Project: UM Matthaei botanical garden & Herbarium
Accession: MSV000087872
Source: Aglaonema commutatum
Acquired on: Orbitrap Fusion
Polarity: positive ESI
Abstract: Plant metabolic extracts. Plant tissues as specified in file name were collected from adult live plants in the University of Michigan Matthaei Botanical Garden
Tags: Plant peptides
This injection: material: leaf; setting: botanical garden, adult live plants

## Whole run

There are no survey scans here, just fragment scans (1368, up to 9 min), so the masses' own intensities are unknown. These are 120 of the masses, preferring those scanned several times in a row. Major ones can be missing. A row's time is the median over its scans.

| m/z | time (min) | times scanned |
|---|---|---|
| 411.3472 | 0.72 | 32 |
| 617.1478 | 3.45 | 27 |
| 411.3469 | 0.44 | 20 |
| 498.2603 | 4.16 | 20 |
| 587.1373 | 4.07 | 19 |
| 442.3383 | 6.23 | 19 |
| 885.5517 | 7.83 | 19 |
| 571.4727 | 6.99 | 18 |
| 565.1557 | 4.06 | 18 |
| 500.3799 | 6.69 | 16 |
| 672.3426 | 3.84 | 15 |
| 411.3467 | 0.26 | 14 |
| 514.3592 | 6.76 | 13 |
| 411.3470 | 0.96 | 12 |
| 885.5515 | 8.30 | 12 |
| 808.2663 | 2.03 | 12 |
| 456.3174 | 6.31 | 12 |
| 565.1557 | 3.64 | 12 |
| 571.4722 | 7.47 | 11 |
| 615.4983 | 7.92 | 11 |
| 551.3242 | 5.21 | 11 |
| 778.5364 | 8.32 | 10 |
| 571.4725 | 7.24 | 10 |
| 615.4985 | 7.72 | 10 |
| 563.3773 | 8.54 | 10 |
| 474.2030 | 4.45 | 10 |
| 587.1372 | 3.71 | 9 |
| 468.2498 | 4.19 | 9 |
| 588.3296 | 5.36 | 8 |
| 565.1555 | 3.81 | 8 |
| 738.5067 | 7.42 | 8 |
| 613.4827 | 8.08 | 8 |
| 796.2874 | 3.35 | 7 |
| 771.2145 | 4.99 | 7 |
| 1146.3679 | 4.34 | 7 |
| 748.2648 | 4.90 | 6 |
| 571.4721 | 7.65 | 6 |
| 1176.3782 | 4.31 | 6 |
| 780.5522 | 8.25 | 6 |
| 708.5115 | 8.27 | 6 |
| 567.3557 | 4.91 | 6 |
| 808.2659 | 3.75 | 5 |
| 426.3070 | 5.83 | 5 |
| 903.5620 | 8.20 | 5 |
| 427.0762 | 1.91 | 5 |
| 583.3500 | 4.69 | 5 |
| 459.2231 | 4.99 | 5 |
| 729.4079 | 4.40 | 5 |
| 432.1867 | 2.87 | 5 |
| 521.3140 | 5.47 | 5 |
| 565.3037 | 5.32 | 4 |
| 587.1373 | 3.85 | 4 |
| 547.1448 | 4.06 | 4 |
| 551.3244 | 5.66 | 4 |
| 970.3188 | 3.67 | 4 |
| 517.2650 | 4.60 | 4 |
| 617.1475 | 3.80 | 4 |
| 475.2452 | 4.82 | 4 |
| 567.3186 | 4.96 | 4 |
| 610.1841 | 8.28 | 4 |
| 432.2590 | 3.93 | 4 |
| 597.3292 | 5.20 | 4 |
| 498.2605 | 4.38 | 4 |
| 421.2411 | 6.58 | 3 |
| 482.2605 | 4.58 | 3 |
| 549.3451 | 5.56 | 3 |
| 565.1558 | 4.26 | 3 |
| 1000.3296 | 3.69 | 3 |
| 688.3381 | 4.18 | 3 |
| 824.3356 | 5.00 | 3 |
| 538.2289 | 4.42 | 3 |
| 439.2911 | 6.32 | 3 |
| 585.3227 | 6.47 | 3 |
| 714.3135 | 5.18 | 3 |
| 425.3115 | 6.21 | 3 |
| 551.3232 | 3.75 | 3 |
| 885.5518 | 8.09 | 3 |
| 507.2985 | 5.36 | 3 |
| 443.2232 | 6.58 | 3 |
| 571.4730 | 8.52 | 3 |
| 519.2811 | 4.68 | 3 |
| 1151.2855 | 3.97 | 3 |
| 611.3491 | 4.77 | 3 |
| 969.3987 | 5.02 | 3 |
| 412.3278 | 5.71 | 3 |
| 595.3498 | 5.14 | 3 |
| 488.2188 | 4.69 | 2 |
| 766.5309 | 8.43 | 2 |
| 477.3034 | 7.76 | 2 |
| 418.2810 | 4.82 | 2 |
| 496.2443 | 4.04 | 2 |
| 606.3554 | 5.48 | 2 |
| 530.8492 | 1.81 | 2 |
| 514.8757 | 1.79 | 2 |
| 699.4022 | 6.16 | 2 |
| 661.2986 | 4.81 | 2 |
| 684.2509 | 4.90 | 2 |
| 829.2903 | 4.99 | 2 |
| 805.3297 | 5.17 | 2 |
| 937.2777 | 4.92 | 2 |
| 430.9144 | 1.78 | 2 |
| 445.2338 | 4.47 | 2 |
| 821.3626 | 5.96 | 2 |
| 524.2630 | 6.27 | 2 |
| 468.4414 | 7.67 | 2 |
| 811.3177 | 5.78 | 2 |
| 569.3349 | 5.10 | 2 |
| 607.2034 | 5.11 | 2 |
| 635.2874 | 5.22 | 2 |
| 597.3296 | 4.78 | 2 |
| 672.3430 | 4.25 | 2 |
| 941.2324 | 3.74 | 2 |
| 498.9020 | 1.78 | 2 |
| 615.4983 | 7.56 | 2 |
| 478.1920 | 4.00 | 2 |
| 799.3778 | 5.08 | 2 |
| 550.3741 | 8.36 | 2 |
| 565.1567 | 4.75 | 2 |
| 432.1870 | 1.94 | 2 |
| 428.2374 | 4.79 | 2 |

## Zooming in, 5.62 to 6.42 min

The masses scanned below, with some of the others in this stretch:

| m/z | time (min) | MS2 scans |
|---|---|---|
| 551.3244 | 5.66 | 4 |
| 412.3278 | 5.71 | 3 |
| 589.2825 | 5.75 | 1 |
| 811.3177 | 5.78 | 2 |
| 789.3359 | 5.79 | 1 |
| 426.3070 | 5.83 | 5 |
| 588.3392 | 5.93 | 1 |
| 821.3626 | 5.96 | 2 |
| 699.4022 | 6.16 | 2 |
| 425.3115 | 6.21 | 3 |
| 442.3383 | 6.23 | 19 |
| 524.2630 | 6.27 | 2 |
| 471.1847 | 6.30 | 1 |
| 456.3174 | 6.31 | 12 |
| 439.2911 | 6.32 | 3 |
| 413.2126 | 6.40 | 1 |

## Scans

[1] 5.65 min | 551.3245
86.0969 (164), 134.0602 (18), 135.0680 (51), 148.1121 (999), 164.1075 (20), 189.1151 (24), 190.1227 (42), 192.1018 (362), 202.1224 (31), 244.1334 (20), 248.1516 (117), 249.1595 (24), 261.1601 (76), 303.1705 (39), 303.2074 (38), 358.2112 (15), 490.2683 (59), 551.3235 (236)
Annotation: Low-mass fragments fit 148.1121 C10H14N+, 86.0969 C5H12N+. Commonly read as 86.0969 (leucine or isoleucine immonium), though other structures fit. Formula: undetermined. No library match.

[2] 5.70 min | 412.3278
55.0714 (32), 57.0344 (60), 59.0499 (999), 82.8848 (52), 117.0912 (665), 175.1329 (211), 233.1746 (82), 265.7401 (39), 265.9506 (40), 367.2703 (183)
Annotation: Ion C20H46NO7+, likely [M+NH4]+ of C20H42O7; structure open.
Annotated peaks:
367.2703 C18H39O7+ (loss of C2H7N)
175.1329 C9H19O3+
117.0912 C6H13O2+
59.0499 C3H7O+
57.0344 C3H5O+
Chance of each structure for C20H42O7 [M+NH4]+:
CCOC(C)COC(C)COC(C)COC(C)COC(C)COC(C)CO 24%
CCOCC(C)OCC(C)OCC(C)OCC(C)OCC(C)OCC(C)O 20%
not listed 56%

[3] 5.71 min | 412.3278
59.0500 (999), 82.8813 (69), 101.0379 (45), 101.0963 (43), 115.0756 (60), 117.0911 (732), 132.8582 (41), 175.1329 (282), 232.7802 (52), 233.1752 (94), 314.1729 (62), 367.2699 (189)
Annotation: Ion C20H46NO7+, likely [M+NH4]+ of C20H42O7; structure open.
Annotated peaks:
367.2699 C18H39O7+ (loss of C2H7N)
175.1329 C9H19O3+
117.0911 C6H13O2+
115.0756 C6H11O2+
101.0963 C6H13O+
101.0379 C8H5+
59.0500 C3H7O+
Chance of each structure for C20H42O7 [M+NH4]+:
CCOC(C)COC(C)COC(C)COC(C)COC(C)COC(C)CO 24%
CCOCC(C)OCC(C)OCC(C)OCC(C)OCC(C)OCC(C)O 20%
not listed 56%

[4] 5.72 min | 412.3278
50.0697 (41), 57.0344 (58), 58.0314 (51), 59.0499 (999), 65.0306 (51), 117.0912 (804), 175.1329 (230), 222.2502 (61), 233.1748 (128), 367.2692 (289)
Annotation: Ion C20H46NO7+, likely [M+NH4]+ of C20H42O7; structure open. Class: Organooxygen compounds.
Annotated peaks:
367.2692 C18H39O7+ (loss of C2H7N)
175.1329 C9H19O3+
117.0912 C6H13O2+
59.0499 C3H7O+
57.0344 C3H5O+
Chance of each structure for C20H42O7 [M+NH4]+:
CCOC(C)COC(C)COC(C)COC(C)COC(C)COC(C)CO 24%
CCOCC(C)OCC(C)OCC(C)OCC(C)OCC(C)OCC(C)O 20%
not listed 56%

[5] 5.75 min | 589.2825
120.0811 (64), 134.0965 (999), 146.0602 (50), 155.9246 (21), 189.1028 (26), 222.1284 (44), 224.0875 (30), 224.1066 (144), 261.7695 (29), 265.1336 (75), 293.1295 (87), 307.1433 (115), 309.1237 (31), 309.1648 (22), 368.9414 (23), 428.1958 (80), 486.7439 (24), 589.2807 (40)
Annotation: Tentative composition C26H46NaO13+. This ion alone may not settle the call. Some main peaks are unassigned, so the spectrum may be mixed.

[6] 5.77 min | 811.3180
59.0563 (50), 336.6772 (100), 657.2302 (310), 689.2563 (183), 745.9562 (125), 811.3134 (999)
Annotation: Ion C41H48N4NaO12+, likely [M+Na]+ of C41H48N4O12; structure open. Class: Tetrapyrroles and derivatives. This ion alone may not settle the call.

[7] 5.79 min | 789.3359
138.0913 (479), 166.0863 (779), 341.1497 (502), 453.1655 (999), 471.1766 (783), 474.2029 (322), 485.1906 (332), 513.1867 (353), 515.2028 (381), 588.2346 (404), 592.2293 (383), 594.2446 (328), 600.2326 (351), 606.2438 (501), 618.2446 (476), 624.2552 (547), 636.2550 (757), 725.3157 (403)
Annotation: Comes out with scan 6, and together they fit one molecule, C41H48N4O12, as [M+Na]+ there and [M+H]+ here. The ion is then C41H49N4O12+.
Annotated peaks:
636.2550 C33H38N3O10+
624.2552 C32H38N3O10+
618.2446 C33H36N3O9+
606.2438 C32H36N3O9+
600.2326 C33H34N3O8+
594.2446 C31H36N3O9+
592.2293 C31H34N3O9+
588.2346 C32H34N3O8+
515.2028 C26H31N2O9+
513.1867 C26H29N2O9+
474.2029 C27H28N3O5+
471.1766 C24H27N2O8+
453.1655 C24H25N2O7+
341.1497 C19H21N2O4+
166.0863 C9H12NO2+
138.0913 C8H12NO+

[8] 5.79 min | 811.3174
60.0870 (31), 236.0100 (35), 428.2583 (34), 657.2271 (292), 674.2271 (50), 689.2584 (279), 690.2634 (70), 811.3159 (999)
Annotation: Ion C41H48N4NaO12+, likely [M+Na]+ of C41H48N4O12; structure open. This ion alone may not settle the call.
Annotated peaks:
811.3159 precursor
657.2271 C39H33N2O8+

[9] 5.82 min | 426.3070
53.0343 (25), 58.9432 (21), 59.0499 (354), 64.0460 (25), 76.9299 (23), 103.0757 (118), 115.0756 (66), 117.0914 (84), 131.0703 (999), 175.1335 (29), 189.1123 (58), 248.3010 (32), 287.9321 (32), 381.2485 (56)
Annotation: Tentative composition C20H44NO8+.
Annotated peaks:
381.2485 C18H37O8+ (loss of C2H7N)
189.1123 C9H17O4+
131.0703 C6H11O3+
117.0914 C6H13O2+
115.0756 C6H11O2+
103.0757 C5H11O2+
59.0499 C3H7O+

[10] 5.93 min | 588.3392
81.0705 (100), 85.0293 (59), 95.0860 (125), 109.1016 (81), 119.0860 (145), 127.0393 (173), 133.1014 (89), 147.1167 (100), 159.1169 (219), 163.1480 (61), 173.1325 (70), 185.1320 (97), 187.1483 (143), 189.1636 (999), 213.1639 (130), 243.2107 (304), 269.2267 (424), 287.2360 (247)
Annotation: [M+NH4]+ of C29H46O11; probably C=C1C(OC2OC(CO)C(O)C(O)C2O)CC2C(C)(C)C(O)CCC2(C)C1CCC(C)=CCOC(=O)CC(=O)O or a near isomer.
Annotated peaks:
287.2360 C20H31O+
269.2267 C20H29+
243.2107 C18H27+
213.1639 C16H21+
189.1636 C14H21+
187.1483 C14H19+
185.1320 C14H17+
173.1325 C13H17+
163.1480 C12H19+
159.1169 C12H15+
147.1167 C11H15+
133.1014 C10H13+
127.0393 C6H7O3+
119.0860 C9H11+
109.1016 C8H13+
95.0860 C7H11+
85.0293 C4H5O2+
81.0705 C6H9+
Chance of each structure for C29H46O11 [M+NH4]+:
C=C1C(OC2OC(CO)C(O)C(O)C2O)CC2C(C)(C)C(O)CCC2(C)C1CCC(C)=CCOC(=O)CC(=O)O 13%
C=C1C(OC2OC(COC(=O)CC(=O)O)C(O)C(O)C2O)CC2C(C)(C)C(O)CCC2(C)C1CCC(C)=CCO 4%
not listed 83%

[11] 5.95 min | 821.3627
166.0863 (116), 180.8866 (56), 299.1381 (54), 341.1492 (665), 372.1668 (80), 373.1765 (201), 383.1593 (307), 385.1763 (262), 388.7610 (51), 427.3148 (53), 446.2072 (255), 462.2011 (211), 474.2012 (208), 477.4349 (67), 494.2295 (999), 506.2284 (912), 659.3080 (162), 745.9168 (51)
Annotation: Ion C42H53N4O13+, likely [M+H]+ of C42H52N4O13; structure open.
Annotated peaks:
659.3080 C36H43N4O8+
506.2284 C28H32N3O6+
494.2295 C27H32N3O6+
474.2012 C27H28N3O5+
462.2011 C26H28N3O5+
446.2072 C26H28N3O4+
385.1763 C21H25N2O5+
383.1593 C21H23N2O5+
373.1765 C20H25N2O5+
372.1668 C17H26NO8+
341.1492 C19H21N2O4+
299.1381 C17H19N2O3+
166.0863 C9H12NO2+
Chance of each structure for C42H52N4O13 [M+H]+:
C=CC1=C(C)C(CC2=NC(=C3c4[nH]c(Cc5[nH]c(C=O)c(C)c5CCOC5OC(CO)C(O)C(O)C5O)c(C)c4C(=O)C3C(=O)OC)C(CCC(=O)OC)C2C)NC1=O (in silico) 11%
not listed 89%

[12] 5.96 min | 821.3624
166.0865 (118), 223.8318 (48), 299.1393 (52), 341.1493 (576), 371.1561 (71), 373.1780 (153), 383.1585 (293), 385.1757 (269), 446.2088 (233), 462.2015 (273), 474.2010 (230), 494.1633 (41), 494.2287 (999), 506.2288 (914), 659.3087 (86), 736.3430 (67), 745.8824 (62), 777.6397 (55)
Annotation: Ion C42H53N4O13+, likely [M+H]+ of C42H52N4O13; structure open.
Annotated peaks:
736.3430 C39H50N3O11+ (loss of C3H3NO2)
659.3087 C36H43N4O8+
506.2288 C28H32N3O6+
494.2287 C27H32N3O6+
474.2010 C27H28N3O5+
462.2015 C26H28N3O5+
446.2088 C26H28N3O4+
385.1757 C21H25N2O5+
341.1493 C19H21N2O4+
299.1393 C17H19N2O3+
166.0865 C9H12NO2+
Chance of each structure for C42H52N4O13 [M+H]+:
C=CC1=C(C)C(CC2=NC(=C3c4[nH]c(Cc5[nH]c(C=O)c(C)c5CCOC5OC(CO)C(O)C(O)C5O)c(C)c4C(=O)C3C(=O)OC)C(CCC(=O)OC)C2C)NC1=O (in silico) 11%
not listed 89%

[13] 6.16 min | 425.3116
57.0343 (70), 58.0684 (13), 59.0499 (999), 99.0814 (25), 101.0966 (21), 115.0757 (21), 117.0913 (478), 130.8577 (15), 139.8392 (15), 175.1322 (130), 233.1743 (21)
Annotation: [M+H]+, C21H44O8, CC(O)COC(C)COC(C)COC(C)COC(C)COC(C)COC(C)CO, PPG (7) [level 2].
Annotated peaks:
233.1743 C12H25O4+
175.1322 C9H19O3+
117.0913 C6H13O2+
115.0757 C6H11O2+
99.0814 C6H11O+
59.0499 C3H7O+
57.0343 C3H5O+

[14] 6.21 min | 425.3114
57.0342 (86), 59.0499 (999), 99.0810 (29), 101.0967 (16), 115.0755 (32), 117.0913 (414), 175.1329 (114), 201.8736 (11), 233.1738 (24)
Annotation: Level 2: PPG (7) | C21H44O8 | [M+H]+ | CC(COC(C)COC(C)COC(C)COC(C)COC(C)CO)OCC(C)O A positional isomer or stereoisomer could give the same spectrum.
Annotated peaks:
233.1738 C12H25O4+
175.1329 C9H19O3+
117.0913 C6H13O2+
115.0755 C6H11O2+
99.0810 C6H11O+
59.0499 C3H7O+
57.0342 C3H5O+

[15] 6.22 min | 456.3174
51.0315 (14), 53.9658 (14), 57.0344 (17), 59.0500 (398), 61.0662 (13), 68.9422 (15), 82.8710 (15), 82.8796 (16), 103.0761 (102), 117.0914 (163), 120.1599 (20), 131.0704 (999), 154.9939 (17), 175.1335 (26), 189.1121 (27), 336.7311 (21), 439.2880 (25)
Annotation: Ion C21H46NO9+, likely [M+NH4]+ of C21H42O9; structure open.
Annotated peaks:
131.0704 C6H11O3+
117.0914 C6H13O2+
103.0761 C5H11O2+
59.0500 C3H7O+
Chance of each structure for C21H42O9 [M+NH4]+:
CC(O)COC(C)COC(C)COC(C)COC(C)COC(C)COC(C)C(=O)O (in silico) 15%
CC(O)COC(C)COC(C)COC(C)COC(C)COC(C)COCCC(=O)O 5%
not listed 80%

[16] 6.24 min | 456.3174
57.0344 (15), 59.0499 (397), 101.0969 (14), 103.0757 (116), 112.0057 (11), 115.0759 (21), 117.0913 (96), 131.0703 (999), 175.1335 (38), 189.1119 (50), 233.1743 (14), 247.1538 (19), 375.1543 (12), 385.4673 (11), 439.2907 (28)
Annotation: Ion C21H46NO9+, likely [M+NH4]+ of C21H42O9; structure open. Class: Organooxygen compounds.
Annotated peaks:
189.1119 C9H17O4+
131.0703 C6H11O3+
117.0913 C6H13O2+
103.0757 C5H11O2+
59.0499 C3H7O+
Chance of each structure for C21H42O9 [M+NH4]+:
CC(O)COC(C)COC(C)COC(C)COC(C)COC(C)COC(C)C(=O)O (in silico) 15%
CC(O)COC(C)COC(C)COC(C)COC(C)COC(C)COCCC(=O)O 5%
not listed 80%

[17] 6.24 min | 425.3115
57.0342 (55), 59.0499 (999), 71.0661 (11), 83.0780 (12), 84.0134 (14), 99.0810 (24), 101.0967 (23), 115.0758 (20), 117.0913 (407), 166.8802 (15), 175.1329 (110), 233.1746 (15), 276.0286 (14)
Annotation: Putatively PPG (7) (C21H44O8, [M+H]+): CC(O)COC(C)COC(C)COC(C)COC(C)COC(C)COC(C)CO.
Annotated peaks:
233.1746 C12H25O4+
175.1329 C9H19O3+
117.0913 C6H13O2+
115.0758 C6H11O2+
99.0810 C6H11O+
59.0499 C3H7O+
57.0342 C3H5O+

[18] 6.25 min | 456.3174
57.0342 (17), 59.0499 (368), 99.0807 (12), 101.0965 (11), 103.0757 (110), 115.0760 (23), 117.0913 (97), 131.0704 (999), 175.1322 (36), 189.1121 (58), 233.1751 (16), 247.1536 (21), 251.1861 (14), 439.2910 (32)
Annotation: Ion C21H46NO9+, likely [M+NH4]+ of C21H42O9; structure open.
Annotated peaks:
189.1121 C9H17O4+
131.0704 C6H11O3+
117.0913 C6H13O2+
103.0757 C5H11O2+
59.0499 C3H7O+
Chance of each structure for C21H42O9 [M+NH4]+:
CC(O)COC(C)COC(C)COC(C)COC(C)COC(C)COC(C)C(=O)O (in silico) 15%
CC(O)COC(C)COC(C)COC(C)COC(C)COC(C)COCCC(=O)O 5%
not listed 80%

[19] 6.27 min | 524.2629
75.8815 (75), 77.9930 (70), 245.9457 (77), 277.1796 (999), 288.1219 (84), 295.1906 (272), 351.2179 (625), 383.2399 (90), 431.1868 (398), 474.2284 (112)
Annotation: Ion formula C23H43NO10P+; adduct and structure open. This ion alone may not settle the call.
Annotated peaks:
351.2179 C20H31O5+
295.1906 C17H27O4+
277.1796 C17H25O3+

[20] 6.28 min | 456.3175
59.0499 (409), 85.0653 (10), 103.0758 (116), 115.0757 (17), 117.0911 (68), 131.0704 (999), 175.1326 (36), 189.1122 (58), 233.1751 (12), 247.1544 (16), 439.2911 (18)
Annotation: Ion C21H46NO9+, likely [M+NH4]+ of C21H42O9; structure open.
Annotated peaks:
189.1122 C9H17O4+
131.0704 C6H11O3+
117.0911 C6H13O2+
103.0758 C5H11O2+
59.0499 C3H7O+
Chance of each structure for C21H42O9 [M+NH4]+:
CC(O)COC(C)COC(C)COC(C)COC(C)COC(C)COC(C)C(=O)O (in silico) 15%
CC(O)COC(C)COC(C)COC(C)COC(C)COC(C)COCCC(=O)O 5%
not listed 80%

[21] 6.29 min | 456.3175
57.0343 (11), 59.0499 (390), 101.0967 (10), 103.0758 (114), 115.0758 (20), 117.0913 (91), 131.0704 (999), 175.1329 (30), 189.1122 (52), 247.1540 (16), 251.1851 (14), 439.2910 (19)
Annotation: Ion C21H46NO9+, likely [M+NH4]+ of C21H42O9; structure open.
Annotated peaks:
189.1122 C9H17O4+
131.0704 C6H11O3+
117.0913 C6H13O2+
103.0758 C5H11O2+
59.0499 C3H7O+
Chance of each structure for C21H42O9 [M+NH4]+:
CC(O)COC(C)COC(C)COC(C)COC(C)COC(C)COC(C)C(=O)O (in silico) 15%
CC(O)COC(C)COC(C)COC(C)COC(C)COC(C)COCCC(=O)O 5%
not listed 80%

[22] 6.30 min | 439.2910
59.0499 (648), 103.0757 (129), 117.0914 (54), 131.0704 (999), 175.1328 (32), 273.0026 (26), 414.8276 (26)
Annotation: Comes out with scan 15, and the two masses fit one molecule, C21H42O9, as [M+NH4]+ there and [M+H]+ here. The ion is then C21H43O9+.
Annotated peaks:
131.0704 C6H11O3+
117.0914 C6H13O2+
103.0757 C5H11O2+
59.0499 C3H7O+
Chance of each structure for C21H42O9 [M+H]+:
CC(O)COC(C)COC(C)COC(C)COC(C)COC(C)COC(C)C(=O)O (in silico) 17%
CC(O)COC(C)COC(C)COC(C)COC(C)COC(C)COCCC(=O)O 8%
not listed 75%

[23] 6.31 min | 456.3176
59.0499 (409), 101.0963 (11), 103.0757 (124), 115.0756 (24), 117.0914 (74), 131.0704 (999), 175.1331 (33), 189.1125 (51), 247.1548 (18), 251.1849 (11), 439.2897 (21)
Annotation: Ion C21H46NO9+, likely [M+NH4]+ of C21H42O9; structure open.
Annotated peaks:
189.1125 C9H17O4+
131.0704 C6H11O3+
117.0914 C6H13O2+
103.0757 C5H11O2+
59.0499 C3H7O+
Chance of each structure for C21H42O9 [M+NH4]+:
CC(O)COC(C)COC(C)COC(C)COC(C)COC(C)COC(C)C(=O)O (in silico) 15%
CC(O)COC(C)COC(C)COC(C)COC(C)COC(C)COCCC(=O)O 5%
not listed 80%

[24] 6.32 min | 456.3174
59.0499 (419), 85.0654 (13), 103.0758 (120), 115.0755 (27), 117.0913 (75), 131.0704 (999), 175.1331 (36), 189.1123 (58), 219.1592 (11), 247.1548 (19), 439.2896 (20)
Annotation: Ion C21H46NO9+, likely [M+NH4]+ of C21H42O9; structure open.
Annotated peaks:
189.1123 C9H17O4+
131.0704 C6H11O3+
117.0913 C6H13O2+
103.0758 C5H11O2+
59.0499 C3H7O+
Chance of each structure for C21H42O9 [M+NH4]+:
CC(O)COC(C)COC(C)COC(C)COC(C)COC(C)COC(C)C(=O)O (in silico) 15%
CC(O)COC(C)COC(C)COC(C)COC(C)COC(C)COCCC(=O)O 5%
not listed 80%

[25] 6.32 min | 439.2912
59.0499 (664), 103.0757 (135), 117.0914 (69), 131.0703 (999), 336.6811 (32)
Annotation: Elutes with scan 15, and together they fit one molecule, C21H42O9, as [M+NH4]+ there and [M+H]+ here. So this ion is probably C21H43O9+.
Annotated peaks:
131.0703 C6H11O3+
117.0914 C6H13O2+
103.0757 C5H11O2+
59.0499 C3H7O+
Chance of each structure for C21H42O9 [M+H]+:
CC(O)COC(C)COC(C)COC(C)COC(C)COC(C)COC(C)C(=O)O (in silico) 17%
CC(O)COC(C)COC(C)COC(C)COC(C)COC(C)COCCC(=O)O 8%
not listed 75%

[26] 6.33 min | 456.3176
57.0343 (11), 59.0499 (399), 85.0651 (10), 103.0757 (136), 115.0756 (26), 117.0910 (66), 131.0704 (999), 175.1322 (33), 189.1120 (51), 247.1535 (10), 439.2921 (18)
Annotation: Ion C21H46NO9+, likely [M+NH4]+ of C21H42O9; structure open.
Annotated peaks:
189.1120 C9H17O4+
131.0704 C6H11O3+
117.0910 C6H13O2+
103.0757 C5H11O2+
59.0499 C3H7O+
Chance of each structure for C21H42O9 [M+NH4]+:
CC(O)COC(C)COC(C)COC(C)COC(C)COC(C)COC(C)C(=O)O (in silico) 15%
CC(O)COC(C)COC(C)COC(C)COC(C)COC(C)COCCC(=O)O 5%
not listed 80%

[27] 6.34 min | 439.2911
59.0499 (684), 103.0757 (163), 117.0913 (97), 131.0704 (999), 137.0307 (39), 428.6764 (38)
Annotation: Comes out with scan 15, and together they fit one molecule, C21H42O9, as [M+NH4]+ there and [M+H]+ here. The ion is then C21H43O9+.
Annotated peaks:
131.0704 C6H11O3+
117.0913 C6H13O2+
103.0757 C5H11O2+
59.0499 C3H7O+
Chance of each structure for C21H42O9 [M+H]+:
CC(O)COC(C)COC(C)COC(C)COC(C)COC(C)COC(C)C(=O)O (in silico) 17%
CC(O)COC(C)COC(C)COC(C)COC(C)COC(C)COCCC(=O)O 8%
not listed 75%

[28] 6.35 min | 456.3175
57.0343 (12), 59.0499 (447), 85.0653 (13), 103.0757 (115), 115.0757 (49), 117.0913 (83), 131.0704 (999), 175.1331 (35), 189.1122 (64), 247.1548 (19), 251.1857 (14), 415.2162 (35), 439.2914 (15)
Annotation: Ion C21H46NO9+, likely [M+NH4]+ of C21H42O9; structure open.
Annotated peaks:
189.1122 C9H17O4+
131.0704 C6H11O3+
117.0913 C6H13O2+
115.0757 C6H11O2+
103.0757 C5H11O2+
59.0499 C3H7O+
Chance of each structure for C21H42O9 [M+NH4]+:
CC(O)COC(C)COC(C)COC(C)COC(C)COC(C)COC(C)C(=O)O (in silico) 15%
CC(O)COC(C)COC(C)COC(C)COC(C)COC(C)COCCC(=O)O 5%
not listed 80%

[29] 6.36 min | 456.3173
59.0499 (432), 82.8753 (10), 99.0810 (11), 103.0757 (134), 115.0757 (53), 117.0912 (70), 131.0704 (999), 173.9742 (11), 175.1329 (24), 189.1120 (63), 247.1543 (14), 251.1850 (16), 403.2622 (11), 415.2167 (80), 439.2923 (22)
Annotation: Ion C21H46NO9+, likely [M+NH4]+ of C21H42O9; structure open.
Annotated peaks:
189.1120 C9H17O4+
131.0704 C6H11O3+
117.0912 C6H13O2+
115.0757 C6H11O2+
103.0757 C5H11O2+
59.0499 C3H7O+
Chance of each structure for C21H42O9 [M+NH4]+:
CC(O)COC(C)COC(C)COC(C)COC(C)COC(C)COC(C)C(=O)O (in silico) 15%
CC(O)COC(C)COC(C)COC(C)COC(C)COC(C)COCCC(=O)O 5%
not listed 80%

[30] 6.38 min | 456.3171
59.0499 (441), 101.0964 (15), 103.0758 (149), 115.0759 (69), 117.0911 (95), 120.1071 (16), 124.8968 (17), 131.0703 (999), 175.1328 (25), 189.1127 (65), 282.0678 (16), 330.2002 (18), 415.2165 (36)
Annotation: Ion C21H46NO9+, likely [M+NH4]+ of C21H42O9; structure open.
Annotated peaks:
189.1127 C9H17O4+
131.0703 C6H11O3+
117.0911 C6H13O2+
115.0759 C6H11O2+
103.0758 C5H11O2+
59.0499 C3H7O+
Chance of each structure for C21H42O9 [M+NH4]+:
CC(O)COC(C)COC(C)COC(C)COC(C)COC(C)COC(C)C(=O)O (in silico) 15%
CC(O)COC(C)COC(C)COC(C)COC(C)COC(C)COCCC(=O)O 5%
not listed 80%

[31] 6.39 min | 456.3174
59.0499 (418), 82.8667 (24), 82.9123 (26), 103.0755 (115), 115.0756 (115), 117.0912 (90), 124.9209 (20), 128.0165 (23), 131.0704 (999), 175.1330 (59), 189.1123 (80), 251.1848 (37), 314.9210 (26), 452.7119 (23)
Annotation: Ion C21H46NO9+, likely [M+NH4]+ of C21H42O9; structure open.
Annotated peaks:
189.1123 C9H17O4+
175.1330 C9H19O3+
131.0704 C6H11O3+
117.0912 C6H13O2+
115.0756 C6H11O2+
103.0755 C5H11O2+
59.0499 C3H7O+
Chance of each structure for C21H42O9 [M+NH4]+:
CC(O)COC(C)COC(C)COC(C)COC(C)COC(C)COC(C)C(=O)O (in silico) 15%
CC(O)COC(C)COC(C)COC(C)COC(C)COC(C)COCCC(=O)O 5%
not listed 80%

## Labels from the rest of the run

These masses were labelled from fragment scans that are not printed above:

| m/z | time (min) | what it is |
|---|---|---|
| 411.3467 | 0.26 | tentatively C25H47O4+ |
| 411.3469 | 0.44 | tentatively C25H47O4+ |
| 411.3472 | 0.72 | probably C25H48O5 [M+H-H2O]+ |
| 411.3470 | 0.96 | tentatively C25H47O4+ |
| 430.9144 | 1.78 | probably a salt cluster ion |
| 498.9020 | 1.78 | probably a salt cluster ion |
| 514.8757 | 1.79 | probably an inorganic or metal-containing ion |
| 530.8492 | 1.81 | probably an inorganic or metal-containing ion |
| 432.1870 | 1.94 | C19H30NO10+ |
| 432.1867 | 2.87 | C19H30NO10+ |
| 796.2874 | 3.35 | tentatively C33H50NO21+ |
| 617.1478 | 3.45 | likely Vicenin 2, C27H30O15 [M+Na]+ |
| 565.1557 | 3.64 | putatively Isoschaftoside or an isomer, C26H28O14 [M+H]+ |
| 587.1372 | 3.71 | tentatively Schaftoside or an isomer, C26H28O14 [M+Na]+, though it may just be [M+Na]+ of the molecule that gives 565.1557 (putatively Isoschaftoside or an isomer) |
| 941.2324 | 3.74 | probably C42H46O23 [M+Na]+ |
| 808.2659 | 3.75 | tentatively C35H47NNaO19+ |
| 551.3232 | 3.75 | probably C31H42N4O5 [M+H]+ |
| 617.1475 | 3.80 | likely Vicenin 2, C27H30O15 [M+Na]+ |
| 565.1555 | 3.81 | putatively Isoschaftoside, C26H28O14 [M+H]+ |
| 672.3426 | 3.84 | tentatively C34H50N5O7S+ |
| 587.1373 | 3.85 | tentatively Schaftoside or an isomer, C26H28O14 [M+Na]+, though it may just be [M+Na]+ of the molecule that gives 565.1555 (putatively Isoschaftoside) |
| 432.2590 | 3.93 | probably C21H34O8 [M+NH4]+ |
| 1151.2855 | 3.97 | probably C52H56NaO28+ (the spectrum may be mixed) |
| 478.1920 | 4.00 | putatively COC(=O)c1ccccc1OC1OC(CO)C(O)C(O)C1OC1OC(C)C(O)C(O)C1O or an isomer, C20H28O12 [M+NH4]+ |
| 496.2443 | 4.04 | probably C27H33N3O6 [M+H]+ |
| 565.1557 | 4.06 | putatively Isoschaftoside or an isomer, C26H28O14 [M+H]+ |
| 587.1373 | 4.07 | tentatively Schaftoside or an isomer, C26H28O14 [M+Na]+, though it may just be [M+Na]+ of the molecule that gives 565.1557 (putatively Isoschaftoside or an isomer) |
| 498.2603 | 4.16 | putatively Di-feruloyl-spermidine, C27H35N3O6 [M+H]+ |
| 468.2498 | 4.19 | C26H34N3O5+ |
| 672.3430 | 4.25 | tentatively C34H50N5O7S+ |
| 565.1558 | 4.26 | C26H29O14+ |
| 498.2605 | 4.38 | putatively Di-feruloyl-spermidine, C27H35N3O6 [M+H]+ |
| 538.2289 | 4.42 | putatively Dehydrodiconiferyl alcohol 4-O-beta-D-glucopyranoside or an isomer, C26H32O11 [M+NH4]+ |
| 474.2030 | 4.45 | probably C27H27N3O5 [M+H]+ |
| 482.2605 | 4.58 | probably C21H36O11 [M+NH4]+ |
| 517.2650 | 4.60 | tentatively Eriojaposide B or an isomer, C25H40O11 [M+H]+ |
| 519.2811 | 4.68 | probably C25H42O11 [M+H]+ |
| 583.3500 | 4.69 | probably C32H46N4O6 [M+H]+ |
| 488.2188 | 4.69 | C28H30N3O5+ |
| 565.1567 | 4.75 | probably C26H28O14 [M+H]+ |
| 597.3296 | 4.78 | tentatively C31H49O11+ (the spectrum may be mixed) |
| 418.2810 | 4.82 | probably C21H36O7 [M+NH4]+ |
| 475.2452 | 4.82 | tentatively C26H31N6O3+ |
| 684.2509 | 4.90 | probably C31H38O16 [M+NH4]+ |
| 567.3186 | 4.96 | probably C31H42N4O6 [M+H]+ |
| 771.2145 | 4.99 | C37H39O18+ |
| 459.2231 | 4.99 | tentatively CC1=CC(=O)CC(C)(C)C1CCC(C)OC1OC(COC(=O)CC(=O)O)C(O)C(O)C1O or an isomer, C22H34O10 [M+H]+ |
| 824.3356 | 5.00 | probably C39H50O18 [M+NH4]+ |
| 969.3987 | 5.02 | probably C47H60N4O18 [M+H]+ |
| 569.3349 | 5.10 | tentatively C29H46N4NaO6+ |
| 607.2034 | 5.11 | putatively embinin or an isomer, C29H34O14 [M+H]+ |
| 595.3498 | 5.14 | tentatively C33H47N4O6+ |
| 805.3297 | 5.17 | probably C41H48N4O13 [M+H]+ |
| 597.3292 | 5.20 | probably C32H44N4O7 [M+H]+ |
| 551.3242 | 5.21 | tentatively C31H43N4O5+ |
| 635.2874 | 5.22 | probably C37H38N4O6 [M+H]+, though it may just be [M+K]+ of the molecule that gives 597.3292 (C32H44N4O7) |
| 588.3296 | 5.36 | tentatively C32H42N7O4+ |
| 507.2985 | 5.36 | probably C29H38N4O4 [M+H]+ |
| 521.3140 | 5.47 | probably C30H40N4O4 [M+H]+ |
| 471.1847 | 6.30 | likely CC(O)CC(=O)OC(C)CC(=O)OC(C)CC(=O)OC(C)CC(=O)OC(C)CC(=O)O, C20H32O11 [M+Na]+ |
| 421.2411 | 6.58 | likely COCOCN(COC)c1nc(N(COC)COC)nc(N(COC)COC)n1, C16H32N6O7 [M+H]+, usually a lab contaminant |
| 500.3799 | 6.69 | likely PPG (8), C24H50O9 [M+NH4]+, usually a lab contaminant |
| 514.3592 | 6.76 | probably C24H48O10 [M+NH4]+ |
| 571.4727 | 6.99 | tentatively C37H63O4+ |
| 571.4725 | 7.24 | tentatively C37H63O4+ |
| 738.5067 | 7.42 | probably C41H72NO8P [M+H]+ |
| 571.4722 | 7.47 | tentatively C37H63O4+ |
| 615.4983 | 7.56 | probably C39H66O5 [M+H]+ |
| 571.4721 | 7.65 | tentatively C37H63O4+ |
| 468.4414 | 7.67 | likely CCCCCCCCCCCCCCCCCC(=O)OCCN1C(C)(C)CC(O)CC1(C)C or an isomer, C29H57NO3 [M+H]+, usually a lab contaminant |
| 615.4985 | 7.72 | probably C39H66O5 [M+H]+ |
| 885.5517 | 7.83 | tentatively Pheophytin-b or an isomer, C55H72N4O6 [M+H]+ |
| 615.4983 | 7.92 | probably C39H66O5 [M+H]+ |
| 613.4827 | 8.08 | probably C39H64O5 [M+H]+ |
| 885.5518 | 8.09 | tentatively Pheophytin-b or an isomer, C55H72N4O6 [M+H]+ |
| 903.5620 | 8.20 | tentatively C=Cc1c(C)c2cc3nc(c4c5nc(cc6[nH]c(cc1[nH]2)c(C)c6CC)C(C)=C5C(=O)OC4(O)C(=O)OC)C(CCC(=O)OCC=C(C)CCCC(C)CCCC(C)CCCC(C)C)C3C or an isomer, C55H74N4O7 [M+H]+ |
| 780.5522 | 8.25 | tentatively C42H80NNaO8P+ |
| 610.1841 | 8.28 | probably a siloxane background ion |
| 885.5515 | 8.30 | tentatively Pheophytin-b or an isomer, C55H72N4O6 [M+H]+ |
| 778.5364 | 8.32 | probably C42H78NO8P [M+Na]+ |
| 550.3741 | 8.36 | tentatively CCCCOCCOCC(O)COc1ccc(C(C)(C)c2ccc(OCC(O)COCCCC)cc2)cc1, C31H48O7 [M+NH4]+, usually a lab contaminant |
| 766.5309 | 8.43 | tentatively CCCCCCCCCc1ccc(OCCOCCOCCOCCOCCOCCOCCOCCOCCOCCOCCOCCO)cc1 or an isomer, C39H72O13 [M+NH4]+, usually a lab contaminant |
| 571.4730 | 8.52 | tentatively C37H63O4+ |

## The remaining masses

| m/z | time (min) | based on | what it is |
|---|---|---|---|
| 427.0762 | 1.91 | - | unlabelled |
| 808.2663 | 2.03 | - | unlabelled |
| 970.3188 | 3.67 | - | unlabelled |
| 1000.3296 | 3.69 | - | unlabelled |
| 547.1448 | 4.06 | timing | probably [M+H-H2O]+ of the molecule that gives 565.1557 (putatively Isoschaftoside or an isomer) |
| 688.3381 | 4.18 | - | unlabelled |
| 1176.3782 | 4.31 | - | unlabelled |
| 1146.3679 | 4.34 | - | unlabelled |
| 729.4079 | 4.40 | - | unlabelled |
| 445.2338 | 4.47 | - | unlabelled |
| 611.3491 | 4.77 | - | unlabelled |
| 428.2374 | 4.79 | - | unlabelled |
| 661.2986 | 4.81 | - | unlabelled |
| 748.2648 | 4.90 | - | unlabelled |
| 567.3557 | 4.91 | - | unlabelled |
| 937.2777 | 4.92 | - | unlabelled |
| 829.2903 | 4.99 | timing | probably [M+Na]+ of the molecule that gives 824.3356 (C39H50O18) |
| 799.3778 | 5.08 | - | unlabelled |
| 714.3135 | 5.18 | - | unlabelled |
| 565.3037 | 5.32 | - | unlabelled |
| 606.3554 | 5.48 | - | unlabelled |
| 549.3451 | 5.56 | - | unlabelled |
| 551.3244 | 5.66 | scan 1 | unlabelled |
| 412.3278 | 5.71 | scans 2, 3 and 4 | probably C20H42O7 [M+NH4]+ |
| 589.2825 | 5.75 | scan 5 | tentatively C26H46NaO13+ (the spectrum may be mixed) |
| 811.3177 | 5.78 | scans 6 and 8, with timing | probably [M+Na]+ of the molecule that gives 789.3359 (C41H48N4O12) |
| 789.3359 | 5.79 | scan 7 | probably C41H48N4O12 [M+H]+ |
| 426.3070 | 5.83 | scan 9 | tentatively C20H44NO8+ |
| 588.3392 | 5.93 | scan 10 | likely C=C1C(OC2OC(CO)C(O)C(O)C2O)CC2C(C)(C)C(O)CCC2(C)C1CCC(C)=CCOC(=O)CC(=O)O or an isomer, C29H46O11 [M+NH4]+ |
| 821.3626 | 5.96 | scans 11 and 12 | probably C42H52N4O13 [M+H]+ |
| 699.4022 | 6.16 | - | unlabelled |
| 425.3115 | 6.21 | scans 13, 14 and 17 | putatively PPG (7), C21H44O8 [M+H]+, usually a lab contaminant |
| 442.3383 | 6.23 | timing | probably [M+NH4]+ of the molecule that gives 425.3115 (putatively PPG (7)), usually a lab contaminant |
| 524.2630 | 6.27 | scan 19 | probably C23H43NO10P+ |
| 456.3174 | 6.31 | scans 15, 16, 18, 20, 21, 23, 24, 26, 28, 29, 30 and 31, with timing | probably [M+NH4]+ of the molecule that gives 439.2911 (C21H42O9) |
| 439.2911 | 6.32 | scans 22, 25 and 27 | probably C21H42O9 [M+H]+ |
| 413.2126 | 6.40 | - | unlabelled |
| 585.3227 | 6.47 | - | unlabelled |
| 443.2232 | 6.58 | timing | probably [M+Na]+ of the molecule that gives 421.2411 (likely COCOCN(COC)c1nc(N(COC)COC)nc(N(COC)COC)n1), usually a lab contaminant |
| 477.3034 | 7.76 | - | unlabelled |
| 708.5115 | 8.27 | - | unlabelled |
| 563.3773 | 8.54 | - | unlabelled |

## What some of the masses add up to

- At 4.06 min, 2 masses probably come from one molecule, putatively Isoschaftoside or an isomer (C26H28O14): 565.1557 [M+H]+ and 547.1448 [M+H-H2O]+.
- At 5.00 min, 2 masses probably come from one molecule, C39H50O18: 824.3356 [M+NH4]+ and 829.2903 [M+Na]+.
- At 5.79 min, 2 masses probably come from one molecule, C41H48N4O12: 789.3359 [M+H]+ and 811.3177 [M+Na]+.
- At 6.21 min, 2 masses probably come from one molecule, putatively PPG (7) (C21H44O8), usually a lab contaminant: 425.3115 [M+H]+ and 442.3383 [M+NH4]+.
- At 6.32 min, 2 masses probably come from one molecule, C21H42O9: 439.2911 [M+H]+ and 456.3174 [M+NH4]+.
- At 6.58 min, 2 masses probably come from one molecule, likely COCOCN(COC)c1nc(N(COC)COC)nc(N(COC)COC)n1 (C16H32N6O7), usually a lab contaminant: 421.2411 [M+H]+ and 443.2232 [M+Na]+.